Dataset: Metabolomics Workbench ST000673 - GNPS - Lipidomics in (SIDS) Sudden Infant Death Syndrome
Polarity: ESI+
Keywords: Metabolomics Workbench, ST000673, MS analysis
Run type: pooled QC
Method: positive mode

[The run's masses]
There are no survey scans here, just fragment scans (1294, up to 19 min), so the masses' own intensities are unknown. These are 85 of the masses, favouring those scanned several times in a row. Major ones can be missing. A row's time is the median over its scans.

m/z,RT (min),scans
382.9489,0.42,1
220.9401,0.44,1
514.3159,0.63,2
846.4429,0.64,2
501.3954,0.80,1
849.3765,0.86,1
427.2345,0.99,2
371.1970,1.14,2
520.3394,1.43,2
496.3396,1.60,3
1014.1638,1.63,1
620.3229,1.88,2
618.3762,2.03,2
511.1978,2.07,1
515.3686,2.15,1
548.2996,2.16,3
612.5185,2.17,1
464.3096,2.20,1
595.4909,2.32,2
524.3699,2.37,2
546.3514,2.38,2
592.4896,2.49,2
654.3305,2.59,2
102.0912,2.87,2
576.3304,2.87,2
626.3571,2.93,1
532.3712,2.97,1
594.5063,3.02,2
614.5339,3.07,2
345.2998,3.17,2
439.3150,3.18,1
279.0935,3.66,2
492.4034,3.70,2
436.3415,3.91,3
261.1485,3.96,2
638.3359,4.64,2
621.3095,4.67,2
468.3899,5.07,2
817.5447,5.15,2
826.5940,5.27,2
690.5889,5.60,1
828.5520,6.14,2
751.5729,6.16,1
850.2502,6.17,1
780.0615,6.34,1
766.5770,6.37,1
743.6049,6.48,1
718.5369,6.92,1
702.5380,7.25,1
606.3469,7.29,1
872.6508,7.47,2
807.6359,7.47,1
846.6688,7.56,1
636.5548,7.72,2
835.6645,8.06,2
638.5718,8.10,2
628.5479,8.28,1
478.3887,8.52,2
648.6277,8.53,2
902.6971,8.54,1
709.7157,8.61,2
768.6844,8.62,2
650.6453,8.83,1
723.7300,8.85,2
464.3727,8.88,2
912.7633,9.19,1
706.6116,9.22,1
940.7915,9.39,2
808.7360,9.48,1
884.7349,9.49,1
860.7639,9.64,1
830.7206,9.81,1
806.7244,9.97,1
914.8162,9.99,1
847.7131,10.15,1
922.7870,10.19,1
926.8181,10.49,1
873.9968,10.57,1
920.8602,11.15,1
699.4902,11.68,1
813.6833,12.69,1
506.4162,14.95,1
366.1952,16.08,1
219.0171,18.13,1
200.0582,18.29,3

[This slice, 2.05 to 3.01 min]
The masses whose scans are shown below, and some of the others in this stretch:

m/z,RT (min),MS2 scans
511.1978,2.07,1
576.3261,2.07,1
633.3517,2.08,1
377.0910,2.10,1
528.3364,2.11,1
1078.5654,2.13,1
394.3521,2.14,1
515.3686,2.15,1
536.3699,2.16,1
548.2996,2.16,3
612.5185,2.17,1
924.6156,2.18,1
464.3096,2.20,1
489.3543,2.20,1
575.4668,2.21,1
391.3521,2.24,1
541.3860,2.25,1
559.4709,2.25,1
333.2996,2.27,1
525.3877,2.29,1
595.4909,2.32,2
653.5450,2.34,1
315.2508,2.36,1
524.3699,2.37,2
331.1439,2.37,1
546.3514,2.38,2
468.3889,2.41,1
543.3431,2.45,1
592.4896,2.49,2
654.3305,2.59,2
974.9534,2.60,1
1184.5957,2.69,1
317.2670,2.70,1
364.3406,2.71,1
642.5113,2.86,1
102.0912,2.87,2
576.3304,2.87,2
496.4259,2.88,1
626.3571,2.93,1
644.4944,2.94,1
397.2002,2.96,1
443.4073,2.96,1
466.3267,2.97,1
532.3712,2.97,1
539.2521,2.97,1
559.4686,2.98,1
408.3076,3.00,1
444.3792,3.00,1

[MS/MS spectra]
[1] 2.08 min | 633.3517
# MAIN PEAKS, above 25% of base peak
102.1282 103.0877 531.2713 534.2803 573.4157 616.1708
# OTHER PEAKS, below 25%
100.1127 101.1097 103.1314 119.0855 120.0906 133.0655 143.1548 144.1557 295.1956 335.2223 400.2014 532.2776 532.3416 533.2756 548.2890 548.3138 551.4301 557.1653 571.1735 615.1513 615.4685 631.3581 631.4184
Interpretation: Fragments with one fitting formula: 143.1548 C8H19N2+, 119.0855 C9H11+, 103.0877 C4H11N2O+, 102.1282 C6H16N+, 100.1127 C6H14N+.

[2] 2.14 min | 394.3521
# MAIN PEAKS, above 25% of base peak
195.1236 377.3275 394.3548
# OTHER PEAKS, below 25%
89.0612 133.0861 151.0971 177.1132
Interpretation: C21H48NO5+; most likely C21H44O5 as [M+NH4]+. No structure assigned. Class: Organooxygen compounds.
Ranked candidates for C21H44O5 [M+NH4]+:
- 2-[2-[2-(2-tridecoxyethoxy)ethoxy]ethoxy]ethanol, CCCCCCCCCCCCCOCCOCCOCCOCCO 0.26
- 2-[2-[2-[2-(11-methyldodecoxy)ethoxy]ethoxy]ethoxy]ethanol, CC(C)CCCCCCCCCCOCCOCCOCCOCCO 0.03
- none of these 0.71
Peaks:
- 151.0971 C6H15O4+
- 195.1236 C8H19O5+
- 377.3275 C21H45O5+
- 394.3548 precursor

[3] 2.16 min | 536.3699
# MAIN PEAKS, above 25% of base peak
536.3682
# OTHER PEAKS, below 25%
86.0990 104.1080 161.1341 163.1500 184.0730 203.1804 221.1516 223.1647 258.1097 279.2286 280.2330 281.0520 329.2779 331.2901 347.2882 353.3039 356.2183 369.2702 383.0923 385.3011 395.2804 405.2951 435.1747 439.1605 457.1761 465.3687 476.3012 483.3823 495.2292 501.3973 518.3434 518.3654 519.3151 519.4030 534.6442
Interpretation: LPC 19:1, C27H54NO7P, [M+H]+; lysophosphatidylcholine by its class-specific fragments.
Peaks:
- 104.1080 C5H14NO+
- 184.0730 C5H15NO4P+
- 258.1097 C8H21NO6P+
- 353.3039 C22H41O3+
- 356.2183 C15H35NO6P+
- 465.3687 C25H54O5P+
- 536.3682 precursor

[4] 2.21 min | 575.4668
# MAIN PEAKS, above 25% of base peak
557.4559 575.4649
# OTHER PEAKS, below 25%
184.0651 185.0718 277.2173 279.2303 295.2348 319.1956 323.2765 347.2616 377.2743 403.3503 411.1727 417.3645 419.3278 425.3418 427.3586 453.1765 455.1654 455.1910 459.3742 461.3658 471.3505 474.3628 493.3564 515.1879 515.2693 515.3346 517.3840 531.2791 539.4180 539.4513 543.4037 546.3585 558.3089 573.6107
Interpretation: Tentative composition C36H63O5+.

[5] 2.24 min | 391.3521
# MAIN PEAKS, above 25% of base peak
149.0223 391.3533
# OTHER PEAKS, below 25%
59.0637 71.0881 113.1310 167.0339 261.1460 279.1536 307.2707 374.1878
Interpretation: Composition C21H47N2O4+; not identified further. This ion alone may not settle the call.

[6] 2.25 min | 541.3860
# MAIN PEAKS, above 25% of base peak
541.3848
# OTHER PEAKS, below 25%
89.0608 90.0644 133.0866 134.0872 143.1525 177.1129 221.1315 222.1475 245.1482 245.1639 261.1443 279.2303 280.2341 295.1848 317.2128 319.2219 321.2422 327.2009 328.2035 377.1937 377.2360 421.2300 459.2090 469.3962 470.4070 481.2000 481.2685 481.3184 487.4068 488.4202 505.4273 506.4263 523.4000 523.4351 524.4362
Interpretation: Fragments with one fitting formula: 133.0866 C6H13O3+, 89.0608 C4H9O2+. Often a marker: 133.0866 (polyethylene glycol unit), 89.0608 (polyethylene glycol unit); isomers are possible.

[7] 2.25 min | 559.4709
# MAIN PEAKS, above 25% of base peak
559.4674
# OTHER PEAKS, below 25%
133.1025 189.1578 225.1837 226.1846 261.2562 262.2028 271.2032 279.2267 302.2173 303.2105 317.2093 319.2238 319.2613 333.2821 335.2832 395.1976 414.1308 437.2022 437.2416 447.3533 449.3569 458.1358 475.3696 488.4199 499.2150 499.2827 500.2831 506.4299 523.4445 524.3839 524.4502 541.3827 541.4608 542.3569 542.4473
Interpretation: Precursor loses NH3 to 542.4473, H2O to 541.4608. Fragments with one fitting formula: 133.1025 C10H13+.

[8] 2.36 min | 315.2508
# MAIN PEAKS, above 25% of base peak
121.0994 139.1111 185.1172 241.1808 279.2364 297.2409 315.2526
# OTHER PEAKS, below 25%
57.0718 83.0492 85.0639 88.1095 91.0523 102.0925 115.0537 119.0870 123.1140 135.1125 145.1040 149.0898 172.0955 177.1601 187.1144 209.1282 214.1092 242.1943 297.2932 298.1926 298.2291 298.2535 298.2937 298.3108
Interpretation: Tentative composition C18H35O4+.

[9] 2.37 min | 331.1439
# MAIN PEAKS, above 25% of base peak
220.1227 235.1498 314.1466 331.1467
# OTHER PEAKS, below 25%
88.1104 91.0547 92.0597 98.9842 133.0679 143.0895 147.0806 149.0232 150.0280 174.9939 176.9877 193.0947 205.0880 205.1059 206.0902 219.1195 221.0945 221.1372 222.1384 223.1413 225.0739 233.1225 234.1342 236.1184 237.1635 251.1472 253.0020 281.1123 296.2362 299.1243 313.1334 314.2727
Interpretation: Precursor loses H2O to 313.1334. Fragments with one fitting formula: 91.0547 C7H7+. Often a marker: 91.0547 (benzyl or tropylium); isomers are possible.

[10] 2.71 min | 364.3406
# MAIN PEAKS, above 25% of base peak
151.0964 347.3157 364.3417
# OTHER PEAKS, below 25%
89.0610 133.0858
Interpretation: [M+NH4]+ of C20H42O4; probably 2-[2-(2-tetradecoxyethoxy)ethoxy]ethanol, CCCCCCCCCCCCCCOCCOCCOCCO or a near isomer. Class: Organooxygen compounds.
Peaks:
- 151.0964 C6H15O4+
- 347.3157 C20H43O4+
- 364.3417 precursor

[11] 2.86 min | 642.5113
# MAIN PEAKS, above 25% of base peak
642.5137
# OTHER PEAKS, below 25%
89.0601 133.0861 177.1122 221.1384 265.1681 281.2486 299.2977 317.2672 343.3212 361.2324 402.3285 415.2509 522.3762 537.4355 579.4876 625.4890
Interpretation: Tentatively CCCCCCCCCCCCCCCOCCOCCOCCOCCOCCOCCOCCOCCOCCO or a related isomer (C33H68O10, [M+NH4]+). Class: Organooxygen compounds.
Peaks:
- 89.0601 C4H9O2+
- 133.0861 C6H13O3+
- 177.1122 C8H17O4+
- 221.1384 C10H21O5+
- 281.2486 C18H33O2+
- 317.2672 C18H37O4+
- 343.3212 C21H43O3+
- 537.4355 C29H61O8+
- 625.4890 C33H69O10+
- 642.5137 precursor

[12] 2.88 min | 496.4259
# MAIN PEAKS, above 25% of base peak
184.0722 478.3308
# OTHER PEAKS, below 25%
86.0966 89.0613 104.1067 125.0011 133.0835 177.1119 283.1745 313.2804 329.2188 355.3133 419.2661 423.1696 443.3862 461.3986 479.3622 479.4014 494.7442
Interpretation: Precursor loses NH3 to 479.4014. Fragments with one fitting formula: 104.1067 C5H14NO+.

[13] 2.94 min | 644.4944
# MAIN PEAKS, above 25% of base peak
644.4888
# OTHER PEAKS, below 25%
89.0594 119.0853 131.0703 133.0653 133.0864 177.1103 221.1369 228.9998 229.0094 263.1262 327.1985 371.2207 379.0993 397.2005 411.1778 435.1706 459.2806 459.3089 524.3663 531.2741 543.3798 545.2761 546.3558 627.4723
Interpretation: Precursor loses NH3 to 627.4723. Fragments with one fitting formula: 119.0853 C9H11+, 89.0594 C4H9O2+.

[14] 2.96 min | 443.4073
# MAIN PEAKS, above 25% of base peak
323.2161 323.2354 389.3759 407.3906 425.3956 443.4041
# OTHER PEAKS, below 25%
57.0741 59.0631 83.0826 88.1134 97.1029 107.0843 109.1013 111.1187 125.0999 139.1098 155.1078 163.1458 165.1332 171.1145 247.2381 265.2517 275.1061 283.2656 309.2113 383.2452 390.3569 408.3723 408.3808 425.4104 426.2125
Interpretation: Precursor loses H2O + NH3 to 408.3723, 3 H2O to 389.3759.

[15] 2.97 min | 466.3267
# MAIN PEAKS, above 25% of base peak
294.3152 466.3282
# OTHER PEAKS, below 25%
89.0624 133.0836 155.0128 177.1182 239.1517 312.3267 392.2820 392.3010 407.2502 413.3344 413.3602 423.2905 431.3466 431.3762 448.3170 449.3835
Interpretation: C23H49NO6P+; most likely C23H48NO6P as [M+H]+. No structure assigned. Class: Glycerophospholipids.
Ranked candidates for C23H48NO6P [M+H]+:
- CCCCCCCCC=CCCCCCCCCNCCOP(=O)(O)OCC(O)CO (in silico) 0.11
- CCCCCCCCC=CCCCCCCCCC(CN)OP(=O)(O)OCC(O)CO 0.06
- none of these 0.83
Peaks:
- 239.1517 C13H21NO3+•
- 294.3152 C20H40N+
- 312.3267 C20H42NO+
- 448.3170 C23H47NO5P+
- 466.3282 precursor

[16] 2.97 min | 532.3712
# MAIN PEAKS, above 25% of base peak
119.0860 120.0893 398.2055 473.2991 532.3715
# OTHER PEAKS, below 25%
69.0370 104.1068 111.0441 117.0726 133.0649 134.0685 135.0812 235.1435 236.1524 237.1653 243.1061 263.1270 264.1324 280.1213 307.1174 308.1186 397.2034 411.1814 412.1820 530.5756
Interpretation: C26H56NNaO6P+; most likely C26H56NO6P as [M+Na]+. No structure assigned. This ion alone may not settle the call.
Peaks:
- 119.0860 C9H11+
- 133.0649 C9H9O+
- 264.1324 C9H24NNaO4P+
- 473.2991 C23H47NaO6P+
- 532.3715 precursor

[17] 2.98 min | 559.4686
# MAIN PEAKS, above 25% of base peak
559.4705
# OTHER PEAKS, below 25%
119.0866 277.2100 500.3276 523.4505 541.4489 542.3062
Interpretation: Precursor loses 2 H2O to 523.4505. Fragments with one fitting formula: 119.0866 C9H11+.

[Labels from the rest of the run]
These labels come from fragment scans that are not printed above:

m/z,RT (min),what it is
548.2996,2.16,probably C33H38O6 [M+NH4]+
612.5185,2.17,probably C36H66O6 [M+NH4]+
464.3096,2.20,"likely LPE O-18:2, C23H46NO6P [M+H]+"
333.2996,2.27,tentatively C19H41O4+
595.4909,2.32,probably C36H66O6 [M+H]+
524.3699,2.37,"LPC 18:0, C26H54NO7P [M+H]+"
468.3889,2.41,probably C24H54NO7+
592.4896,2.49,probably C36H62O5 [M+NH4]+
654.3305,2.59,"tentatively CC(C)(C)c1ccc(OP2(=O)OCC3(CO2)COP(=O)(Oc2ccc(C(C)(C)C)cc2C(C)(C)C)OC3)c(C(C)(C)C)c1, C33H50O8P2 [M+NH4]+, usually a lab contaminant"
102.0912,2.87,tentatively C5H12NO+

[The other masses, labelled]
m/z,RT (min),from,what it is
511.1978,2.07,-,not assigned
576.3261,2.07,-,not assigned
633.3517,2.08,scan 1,not assigned
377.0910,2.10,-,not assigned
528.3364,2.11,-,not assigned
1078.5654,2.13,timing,probably [2M+NH4]+ of the molecule that gives 548.2996 (C33H38O6)
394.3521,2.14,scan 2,probably C21H44O5 [M+NH4]+
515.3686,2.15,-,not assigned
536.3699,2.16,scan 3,"LPC 19:1, C27H54NO7P [M+H]+"
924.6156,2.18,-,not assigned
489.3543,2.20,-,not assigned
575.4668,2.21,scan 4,tentatively C36H63O5+
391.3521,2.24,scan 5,probably C21H47N2O4+
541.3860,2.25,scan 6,not assigned
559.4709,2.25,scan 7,not assigned
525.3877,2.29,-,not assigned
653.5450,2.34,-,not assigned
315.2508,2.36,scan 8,tentatively C18H35O4+
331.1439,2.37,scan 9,not assigned
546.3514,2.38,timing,probably [M+Na]+ of the molecule that gives 524.3699 (LPC 18:0)
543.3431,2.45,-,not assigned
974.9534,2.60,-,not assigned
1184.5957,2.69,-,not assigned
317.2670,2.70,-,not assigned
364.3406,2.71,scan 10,"likely 2-[2-(2-tetradecoxyethoxy)ethoxy]ethanol or an isomer, C20H42O4 [M+NH4]+, usually a lab contaminant"
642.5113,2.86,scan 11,"tentatively CCCCCCCCCCCCCCCOCCOCCOCCOCCOCCOCCOCCOCCOCCO or an isomer, C33H68O10 [M+NH4]+, usually a lab contaminant"
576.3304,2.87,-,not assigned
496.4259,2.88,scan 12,not assigned
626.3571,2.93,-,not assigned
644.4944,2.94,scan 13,not assigned
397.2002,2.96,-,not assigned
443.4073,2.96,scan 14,not assigned
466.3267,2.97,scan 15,probably C23H48NO6P [M+H]+
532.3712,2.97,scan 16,probably C26H56NO6P [M+Na]+
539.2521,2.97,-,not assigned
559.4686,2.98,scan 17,not assigned
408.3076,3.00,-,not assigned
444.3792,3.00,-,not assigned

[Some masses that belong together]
- At 2.16 min, 2 masses probably come from one molecule, C33H38O6: 548.2996 [M+NH4]+ and 1078.5654 [2M+NH4]+.
- At 2.37 min, 2 masses probably come from one molecule, LPC 18:0 (C26H54NO7P): 524.3699 [M+H]+ and 546.3514 [M+Na]+.